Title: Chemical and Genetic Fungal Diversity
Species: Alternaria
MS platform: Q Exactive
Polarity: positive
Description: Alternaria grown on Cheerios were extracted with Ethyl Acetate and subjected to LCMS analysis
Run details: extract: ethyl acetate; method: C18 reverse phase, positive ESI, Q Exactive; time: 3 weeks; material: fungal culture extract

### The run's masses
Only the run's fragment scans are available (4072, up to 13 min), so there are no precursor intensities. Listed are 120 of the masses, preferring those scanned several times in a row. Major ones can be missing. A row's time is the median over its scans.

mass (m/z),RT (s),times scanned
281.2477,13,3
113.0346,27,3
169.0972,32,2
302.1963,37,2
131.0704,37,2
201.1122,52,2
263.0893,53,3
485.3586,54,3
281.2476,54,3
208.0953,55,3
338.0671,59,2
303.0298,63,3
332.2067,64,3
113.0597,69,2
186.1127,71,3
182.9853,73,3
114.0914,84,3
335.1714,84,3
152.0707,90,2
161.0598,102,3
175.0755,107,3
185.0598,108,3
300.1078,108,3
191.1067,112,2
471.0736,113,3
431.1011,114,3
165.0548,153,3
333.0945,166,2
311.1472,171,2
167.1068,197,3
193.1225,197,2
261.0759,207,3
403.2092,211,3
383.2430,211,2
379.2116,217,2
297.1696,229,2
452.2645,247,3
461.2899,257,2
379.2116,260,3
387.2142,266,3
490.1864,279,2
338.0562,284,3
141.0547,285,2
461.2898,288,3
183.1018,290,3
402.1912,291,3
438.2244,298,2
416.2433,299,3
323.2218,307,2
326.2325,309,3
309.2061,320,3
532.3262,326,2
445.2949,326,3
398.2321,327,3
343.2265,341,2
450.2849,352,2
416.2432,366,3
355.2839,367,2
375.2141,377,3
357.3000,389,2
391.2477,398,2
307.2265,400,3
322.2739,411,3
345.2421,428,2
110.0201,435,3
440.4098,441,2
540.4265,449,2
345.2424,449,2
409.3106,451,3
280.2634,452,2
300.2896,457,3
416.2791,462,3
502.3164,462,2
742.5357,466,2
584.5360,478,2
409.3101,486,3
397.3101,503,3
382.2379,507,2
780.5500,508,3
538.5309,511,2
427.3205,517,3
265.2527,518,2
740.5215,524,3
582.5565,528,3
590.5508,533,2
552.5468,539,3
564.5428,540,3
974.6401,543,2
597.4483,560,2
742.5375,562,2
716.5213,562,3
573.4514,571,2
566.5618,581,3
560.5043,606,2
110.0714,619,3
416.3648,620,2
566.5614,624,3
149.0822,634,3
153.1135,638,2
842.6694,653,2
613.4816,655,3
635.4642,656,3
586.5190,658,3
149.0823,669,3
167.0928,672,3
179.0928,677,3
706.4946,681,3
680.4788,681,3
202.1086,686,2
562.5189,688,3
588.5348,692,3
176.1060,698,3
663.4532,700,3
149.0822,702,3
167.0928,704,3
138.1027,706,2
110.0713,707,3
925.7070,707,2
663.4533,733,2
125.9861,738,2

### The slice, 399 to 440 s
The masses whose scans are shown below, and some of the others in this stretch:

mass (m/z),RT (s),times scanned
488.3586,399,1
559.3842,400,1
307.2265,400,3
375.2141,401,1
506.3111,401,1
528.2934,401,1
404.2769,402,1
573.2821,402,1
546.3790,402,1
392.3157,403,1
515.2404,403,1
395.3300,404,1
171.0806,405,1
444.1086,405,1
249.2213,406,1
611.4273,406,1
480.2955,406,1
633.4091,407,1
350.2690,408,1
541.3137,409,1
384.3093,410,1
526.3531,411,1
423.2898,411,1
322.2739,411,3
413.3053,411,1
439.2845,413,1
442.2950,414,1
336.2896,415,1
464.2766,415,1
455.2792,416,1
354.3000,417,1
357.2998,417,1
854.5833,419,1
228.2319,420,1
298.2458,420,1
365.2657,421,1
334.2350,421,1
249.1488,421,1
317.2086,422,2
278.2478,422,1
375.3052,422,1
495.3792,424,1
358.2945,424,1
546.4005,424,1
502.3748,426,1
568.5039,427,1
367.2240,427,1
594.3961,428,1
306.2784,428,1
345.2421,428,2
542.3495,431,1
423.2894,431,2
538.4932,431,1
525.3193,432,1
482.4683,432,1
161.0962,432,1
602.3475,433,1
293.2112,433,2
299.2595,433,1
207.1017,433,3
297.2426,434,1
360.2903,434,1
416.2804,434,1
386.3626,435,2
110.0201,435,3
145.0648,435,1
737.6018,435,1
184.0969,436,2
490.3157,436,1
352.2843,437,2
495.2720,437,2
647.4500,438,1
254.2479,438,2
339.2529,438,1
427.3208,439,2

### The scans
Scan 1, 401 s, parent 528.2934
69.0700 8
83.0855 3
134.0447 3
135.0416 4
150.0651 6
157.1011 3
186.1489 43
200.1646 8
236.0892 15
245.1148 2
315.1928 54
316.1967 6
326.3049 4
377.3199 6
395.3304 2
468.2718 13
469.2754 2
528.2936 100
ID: Ion C28H43NNaO7+, likely [M+Na]+ of C28H43NO7; structure open.
Ranked candidates for C28H43NO7 [M+Na]+: CC(=O)OC(C)C=CC(=O)NC1CC(C)C(CC=C(C)C=CC2OC(C)(C)CC3(CO3)C2O)OC1C: 0.13 | none of these: 0.87

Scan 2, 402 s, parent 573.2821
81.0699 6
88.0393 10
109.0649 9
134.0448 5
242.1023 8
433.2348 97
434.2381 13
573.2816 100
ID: Fragments with one fitting formula: 109.0649 C7H9O+, 88.0393 C3H6NO2+, 81.0699 C6H9+.

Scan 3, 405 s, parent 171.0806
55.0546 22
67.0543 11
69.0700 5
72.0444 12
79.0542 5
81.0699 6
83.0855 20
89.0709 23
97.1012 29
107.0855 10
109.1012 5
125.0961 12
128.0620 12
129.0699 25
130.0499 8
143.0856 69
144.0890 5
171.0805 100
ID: Fragment formulas: 143.0856 C11H11+, 129.0699 C10H9+. Composition C12H11O+; not identified further.

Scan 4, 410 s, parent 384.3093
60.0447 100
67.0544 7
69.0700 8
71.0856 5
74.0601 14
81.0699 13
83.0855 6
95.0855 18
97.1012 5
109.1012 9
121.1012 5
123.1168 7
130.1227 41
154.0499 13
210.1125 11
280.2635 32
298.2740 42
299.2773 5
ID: Fragment formulas: 298.2740 C18H36NO2+, 280.2635 C18H34NO+. Composition C22H42NO4+; not identified further.

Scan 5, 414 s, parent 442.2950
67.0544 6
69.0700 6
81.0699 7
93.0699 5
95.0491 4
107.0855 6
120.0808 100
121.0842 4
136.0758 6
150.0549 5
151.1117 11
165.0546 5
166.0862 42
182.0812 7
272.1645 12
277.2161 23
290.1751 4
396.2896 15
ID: Assigned product ions: 166.0862 C9H12NO2+, 120.0808 C8H10N+. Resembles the [M+H]+ spectrum of FA 18:3 amide of phenylalanine (m/z 426.3003); the precursor differs by +O. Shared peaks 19, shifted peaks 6. Ion C27H40NO4+, neutral C27H39NO4. Reads as an extra oxygen (hydroxylated or oxidized form). The scaffold is a hypothesis.

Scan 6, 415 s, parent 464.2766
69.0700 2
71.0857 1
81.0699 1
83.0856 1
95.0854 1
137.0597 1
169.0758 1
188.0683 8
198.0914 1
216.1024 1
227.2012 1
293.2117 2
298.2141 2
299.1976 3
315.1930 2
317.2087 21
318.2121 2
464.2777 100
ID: Appears at about the same time as scan 5, and together they fit one molecule, C27H39NO4, as [M+H]+ there and [M+Na]+ here. That would make the ion C27H39NNaO4+.

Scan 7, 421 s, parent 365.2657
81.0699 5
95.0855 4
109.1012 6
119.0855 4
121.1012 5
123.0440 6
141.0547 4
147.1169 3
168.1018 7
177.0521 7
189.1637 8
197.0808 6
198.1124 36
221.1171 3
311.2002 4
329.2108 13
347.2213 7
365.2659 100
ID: Composition C20H38NaO4+; not identified further. This ion alone may not settle the call.

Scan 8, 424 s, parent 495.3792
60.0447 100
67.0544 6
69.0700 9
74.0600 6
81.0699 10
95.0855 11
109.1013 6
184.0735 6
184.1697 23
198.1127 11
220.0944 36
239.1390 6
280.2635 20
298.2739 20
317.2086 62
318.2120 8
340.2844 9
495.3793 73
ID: Ion C28H51N2O5+, likely [M+H]+ of C28H50N2O5; structure open.

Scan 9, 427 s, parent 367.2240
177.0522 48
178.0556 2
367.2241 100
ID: Tentative composition C22H32NaO3+.
Ranked candidates for C22H32O3 [M+Na]+: Tricycloalternarene 4a, COC1CCC(=O)C2=C1OC1(C)CC=C(C(C)CCC=C(C)C)C1C2: 0.19 | Tricycloalternarene 4b, COC1CCC2=C(CC3C(C(C)CCC=C(C)C)=CCC3(C)O2)C1=O: 0.16 | none of these: 0.65

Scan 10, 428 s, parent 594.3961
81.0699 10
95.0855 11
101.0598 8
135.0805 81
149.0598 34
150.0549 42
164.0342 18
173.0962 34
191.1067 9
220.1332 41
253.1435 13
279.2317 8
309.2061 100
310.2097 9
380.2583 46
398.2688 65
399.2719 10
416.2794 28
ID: Fragments with one fitting formula: 135.0805 C9H11O+, 101.0598 C5H9O2+, 95.0855 C7H11+, 81.0699 C6H9+.

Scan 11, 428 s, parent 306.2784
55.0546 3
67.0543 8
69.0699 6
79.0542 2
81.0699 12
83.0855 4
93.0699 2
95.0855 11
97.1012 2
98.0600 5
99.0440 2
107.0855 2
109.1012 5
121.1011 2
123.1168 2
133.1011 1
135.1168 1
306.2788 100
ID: Assigned product ions: 95.0855 C7H11+, 81.0699 C6H9+, 67.0543 C5H7+. Tentative composition C20H36NO+.

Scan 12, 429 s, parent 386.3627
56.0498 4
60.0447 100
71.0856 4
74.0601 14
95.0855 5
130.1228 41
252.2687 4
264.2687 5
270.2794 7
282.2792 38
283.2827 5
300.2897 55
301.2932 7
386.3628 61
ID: Assigned product ions: 300.2897 C18H38NO2+, 282.2792 C18H36NO+, 270.2794 C17H36NO+, 130.1228 C7H16NO+, 74.0601 C3H8NO+, 60.0447 C2H6NO+. Composition C23H48NO3+; not identified further.

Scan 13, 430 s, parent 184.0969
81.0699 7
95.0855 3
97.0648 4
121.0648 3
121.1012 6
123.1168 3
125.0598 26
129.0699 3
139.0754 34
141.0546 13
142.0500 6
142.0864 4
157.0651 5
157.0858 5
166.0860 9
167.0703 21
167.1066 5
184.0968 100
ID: Ion C9H14NO3+, likely [M+H]+ of C9H13NO3; structure open.
Ranked candidates for C9H13NO3 [M+H]+: 3-Aipta, CC(=O)C1=C(O)C(C(C)C)NC1=O: 0.20 | none of these: 0.80

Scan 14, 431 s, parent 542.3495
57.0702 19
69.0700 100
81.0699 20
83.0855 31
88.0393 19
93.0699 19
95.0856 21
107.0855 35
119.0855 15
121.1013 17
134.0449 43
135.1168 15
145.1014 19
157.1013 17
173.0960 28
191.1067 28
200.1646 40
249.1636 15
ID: Ranked ion formulas (unconfirmed): C29H52NO6S+, score 0.36. Fragments with one fitting formula: 107.0855 C8H11+, 95.0856 C7H11+, 83.0855 C6H11+, 81.0699 C6H9+, 69.0700 C5H9+.

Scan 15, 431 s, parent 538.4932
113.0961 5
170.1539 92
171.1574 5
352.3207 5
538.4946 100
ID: Assigned product ions: 352.3207 C22H42NO2+, 170.1539 C10H20NO+, 113.0961 C7H13O+. Ion C32H64N3O3+, likely [M+H]+ of C32H63N3O3; structure open.

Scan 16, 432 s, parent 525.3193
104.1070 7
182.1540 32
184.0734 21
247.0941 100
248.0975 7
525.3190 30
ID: Tentative composition C30H46NaO6+. This ion alone may not settle the call.

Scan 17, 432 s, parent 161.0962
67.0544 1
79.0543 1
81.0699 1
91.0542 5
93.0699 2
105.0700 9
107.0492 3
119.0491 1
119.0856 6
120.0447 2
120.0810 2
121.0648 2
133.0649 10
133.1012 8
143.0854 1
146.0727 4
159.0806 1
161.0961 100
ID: Fragment formulas: 133.0649 C9H9O+, 105.0700 C8H9+. Precursor ion composition C11H13O+; no structure assigned.

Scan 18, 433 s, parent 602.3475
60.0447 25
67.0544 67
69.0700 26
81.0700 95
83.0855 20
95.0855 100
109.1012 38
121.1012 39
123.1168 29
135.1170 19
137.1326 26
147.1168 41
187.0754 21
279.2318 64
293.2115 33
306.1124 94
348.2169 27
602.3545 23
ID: Ranked ion formulas (unconfirmed): C37H48NO6+, score 0.73. If C37H48NO6+: assigned product ions: 95.0855 C7H11+, 81.0700 C6H9+.

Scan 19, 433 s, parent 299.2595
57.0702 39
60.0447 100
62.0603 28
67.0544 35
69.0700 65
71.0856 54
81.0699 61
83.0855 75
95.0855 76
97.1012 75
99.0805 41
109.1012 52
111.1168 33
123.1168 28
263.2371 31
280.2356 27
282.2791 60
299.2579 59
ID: Peaks explained: 97.1012 C7H13+, 95.0855 C7H11+, 83.0855 C6H11+, 81.0699 C6H9+, 71.0856 C5H11+, 69.0700 C5H9+. Composition C18H35O3+; not identified further.

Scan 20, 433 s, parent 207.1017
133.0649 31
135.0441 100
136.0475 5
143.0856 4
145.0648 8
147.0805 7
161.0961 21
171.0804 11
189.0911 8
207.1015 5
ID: Fragment formulas: 171.0804 C12H11O+, 161.0961 C11H13O+, 135.0441 C8H7O2+, 133.0649 C9H9O+. Composition C12H15O3+; not identified further.

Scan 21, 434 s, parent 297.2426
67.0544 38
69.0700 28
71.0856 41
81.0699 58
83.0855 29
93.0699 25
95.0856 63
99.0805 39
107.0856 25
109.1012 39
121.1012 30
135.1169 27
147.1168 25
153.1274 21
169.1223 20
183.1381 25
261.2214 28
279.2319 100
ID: Fragment formulas: 279.2319 C18H31O2+, 95.0856 C7H11+, 81.0699 C6H9+. Composition C18H33O3+; not identified further.

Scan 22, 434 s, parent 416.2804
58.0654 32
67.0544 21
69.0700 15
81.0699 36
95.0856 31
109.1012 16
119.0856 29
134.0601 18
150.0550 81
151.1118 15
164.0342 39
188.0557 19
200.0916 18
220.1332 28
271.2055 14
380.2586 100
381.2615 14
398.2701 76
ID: Assigned ions: 398.2701 C25H36NO3+, 380.2586 C25H34NO2+, 164.0342 C8H6NO3+, 150.0550 C8H8NO2+. Tentative composition C25H38NO4+.

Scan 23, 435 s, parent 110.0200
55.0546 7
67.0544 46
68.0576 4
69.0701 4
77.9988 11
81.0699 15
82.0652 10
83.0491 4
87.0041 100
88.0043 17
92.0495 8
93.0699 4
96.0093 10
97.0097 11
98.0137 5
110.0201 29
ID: Reads as inorganic or metal-containing ion. This scan alone may not settle the call.

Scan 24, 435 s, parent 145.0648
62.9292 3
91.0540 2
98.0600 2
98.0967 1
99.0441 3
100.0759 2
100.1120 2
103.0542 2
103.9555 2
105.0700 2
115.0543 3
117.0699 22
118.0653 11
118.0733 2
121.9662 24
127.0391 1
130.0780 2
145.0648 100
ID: Assigned product ions: 117.0699 C9H9+, 115.0543 C9H7+. Composition C10H9O+; not identified further.

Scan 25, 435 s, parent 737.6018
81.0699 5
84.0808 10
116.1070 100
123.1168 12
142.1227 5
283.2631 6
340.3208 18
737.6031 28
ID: Ranked ion formulas (unconfirmed): C43H81N2O7+, score 0.17. Fragments with one fitting formula: 142.1227 C8H16NO+, 123.1168 C9H15+, 116.1070 C6H14NO+, 84.0808 C5H10N+, 81.0699 C6H9+.

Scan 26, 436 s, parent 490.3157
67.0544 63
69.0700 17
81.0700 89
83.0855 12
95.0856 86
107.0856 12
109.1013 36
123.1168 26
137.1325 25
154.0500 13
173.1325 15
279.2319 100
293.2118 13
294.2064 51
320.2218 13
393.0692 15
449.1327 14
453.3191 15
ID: Tentative composition C28H44NO6+. This ion alone may not settle the call.

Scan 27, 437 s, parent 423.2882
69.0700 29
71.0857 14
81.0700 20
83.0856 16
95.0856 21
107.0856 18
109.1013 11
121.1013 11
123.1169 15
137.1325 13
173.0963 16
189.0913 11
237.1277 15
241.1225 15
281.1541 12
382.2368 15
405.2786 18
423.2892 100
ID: Assigned ions: 405.2786 C28H37O2+, 173.0963 C12H13O+, 107.0856 C8H11+, 95.0856 C7H11+, 81.0700 C6H9+, 69.0700 C5H9+. Composition C28H39O3+; not identified further.

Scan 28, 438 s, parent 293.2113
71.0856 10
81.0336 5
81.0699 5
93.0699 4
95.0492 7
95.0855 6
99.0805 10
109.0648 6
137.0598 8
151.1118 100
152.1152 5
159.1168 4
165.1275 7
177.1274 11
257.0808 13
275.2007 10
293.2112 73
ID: Assigned ions: 275.2007 C18H27O2+, 177.1274 C12H17O+, 151.1118 C10H15O+, 99.0805 C6H11O+. Composition C18H29O3+; not identified further.

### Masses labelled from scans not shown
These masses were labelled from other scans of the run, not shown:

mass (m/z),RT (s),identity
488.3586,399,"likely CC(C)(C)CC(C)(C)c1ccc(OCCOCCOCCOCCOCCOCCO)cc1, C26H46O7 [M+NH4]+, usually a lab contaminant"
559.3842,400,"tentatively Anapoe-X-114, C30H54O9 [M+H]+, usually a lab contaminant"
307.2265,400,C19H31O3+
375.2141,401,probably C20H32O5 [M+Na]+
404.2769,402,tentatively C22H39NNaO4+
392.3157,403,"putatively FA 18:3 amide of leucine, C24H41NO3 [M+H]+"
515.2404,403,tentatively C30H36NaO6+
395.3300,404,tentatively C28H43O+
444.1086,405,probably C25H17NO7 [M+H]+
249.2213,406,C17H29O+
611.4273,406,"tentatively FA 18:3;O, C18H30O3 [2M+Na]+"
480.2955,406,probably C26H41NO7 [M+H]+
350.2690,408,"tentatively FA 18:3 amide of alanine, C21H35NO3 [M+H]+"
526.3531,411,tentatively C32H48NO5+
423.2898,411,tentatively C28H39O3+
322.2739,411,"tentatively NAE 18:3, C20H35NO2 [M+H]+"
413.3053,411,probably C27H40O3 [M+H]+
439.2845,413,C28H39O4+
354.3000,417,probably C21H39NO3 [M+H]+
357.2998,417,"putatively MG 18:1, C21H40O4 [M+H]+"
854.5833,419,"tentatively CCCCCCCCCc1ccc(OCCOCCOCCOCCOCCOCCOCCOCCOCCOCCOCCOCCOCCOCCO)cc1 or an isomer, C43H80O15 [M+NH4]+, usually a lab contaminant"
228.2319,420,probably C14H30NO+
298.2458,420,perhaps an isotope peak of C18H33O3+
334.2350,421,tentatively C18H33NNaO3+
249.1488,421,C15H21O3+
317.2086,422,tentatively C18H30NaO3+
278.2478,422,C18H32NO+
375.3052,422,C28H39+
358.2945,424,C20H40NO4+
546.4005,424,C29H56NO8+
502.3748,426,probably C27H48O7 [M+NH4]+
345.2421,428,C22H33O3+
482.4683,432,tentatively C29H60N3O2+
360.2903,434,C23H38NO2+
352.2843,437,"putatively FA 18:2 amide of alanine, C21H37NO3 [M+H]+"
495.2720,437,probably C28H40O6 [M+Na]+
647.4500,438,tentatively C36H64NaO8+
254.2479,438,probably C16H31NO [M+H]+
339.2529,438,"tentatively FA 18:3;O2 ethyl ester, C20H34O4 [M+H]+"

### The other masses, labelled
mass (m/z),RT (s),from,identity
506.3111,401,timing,probably [M+H]+ of the molecule that gives 528.2934 (C28H43NO7)
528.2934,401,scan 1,probably C28H43NO7 [M+Na]+
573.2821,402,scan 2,unassigned
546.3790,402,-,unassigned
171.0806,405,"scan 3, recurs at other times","C12H11O+ (perhaps background, or a peak's tail)"
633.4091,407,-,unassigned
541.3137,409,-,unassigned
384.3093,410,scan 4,C22H42NO4+
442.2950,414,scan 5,probably C27H39NO4 [M+H]+
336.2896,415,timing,probably [M+H-H2O]+ of the molecule that gives 354.3000 (C21H39NO3)
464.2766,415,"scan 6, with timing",probably [M+Na]+ of the molecule that gives 442.2950 (C27H39NO4)
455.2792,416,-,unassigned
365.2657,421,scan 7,probably C20H38NaO4+
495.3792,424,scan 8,probably C28H50N2O5 [M+H]+
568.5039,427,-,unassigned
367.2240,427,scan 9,tentatively C22H32NaO3+
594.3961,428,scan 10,unassigned
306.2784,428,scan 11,tentatively C20H36NO+
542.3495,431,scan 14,unassigned
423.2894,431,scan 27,C28H39O3+
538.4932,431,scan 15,probably C32H63N3O3 [M+H]+
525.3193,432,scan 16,tentatively C30H46NaO6+
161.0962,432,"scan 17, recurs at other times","C11H13O+ (perhaps background, or a peak's tail)"
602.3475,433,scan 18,unassigned
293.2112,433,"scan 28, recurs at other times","C18H29O3+ (perhaps background, or a peak's tail)"
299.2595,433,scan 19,C18H35O3+
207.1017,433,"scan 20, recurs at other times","C12H15O3+ (perhaps background, or a peak's tail)"
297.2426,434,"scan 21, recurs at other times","C18H33O3+ (perhaps background, or a peak's tail)"
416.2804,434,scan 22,tentatively C25H38NO4+
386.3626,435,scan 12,C23H48NO3+
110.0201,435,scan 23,probably an inorganic or metal-containing ion
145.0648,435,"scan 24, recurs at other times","probably C10H9O+ (perhaps background, or a peak's tail)"
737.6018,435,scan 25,unassigned
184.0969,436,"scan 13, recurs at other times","probably C9H13NO3 [M+H]+ (perhaps background, or a peak's tail)"
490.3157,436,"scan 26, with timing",probably [M+NH4]+ of the molecule that gives 495.2720 (C28H40O6)
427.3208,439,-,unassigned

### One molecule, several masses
- At 401 s, 2 masses probably come from one molecule, C28H43NO7: 528.2934 [M+Na]+ and 506.3111 [M+H]+.
- At 414 s, 2 masses probably come from one molecule, C27H39NO4: 442.2950 [M+H]+ and 464.2766 [M+Na]+.
- At 417 s, 2 masses probably come from one molecule, C21H39NO3: 354.3000 [M+H]+ and 336.2896 [M+H-H2O]+.
- At 437 s, 2 masses probably come from one molecule, C28H40O6: 495.2720 [M+Na]+ and 490.3157 [M+NH4]+.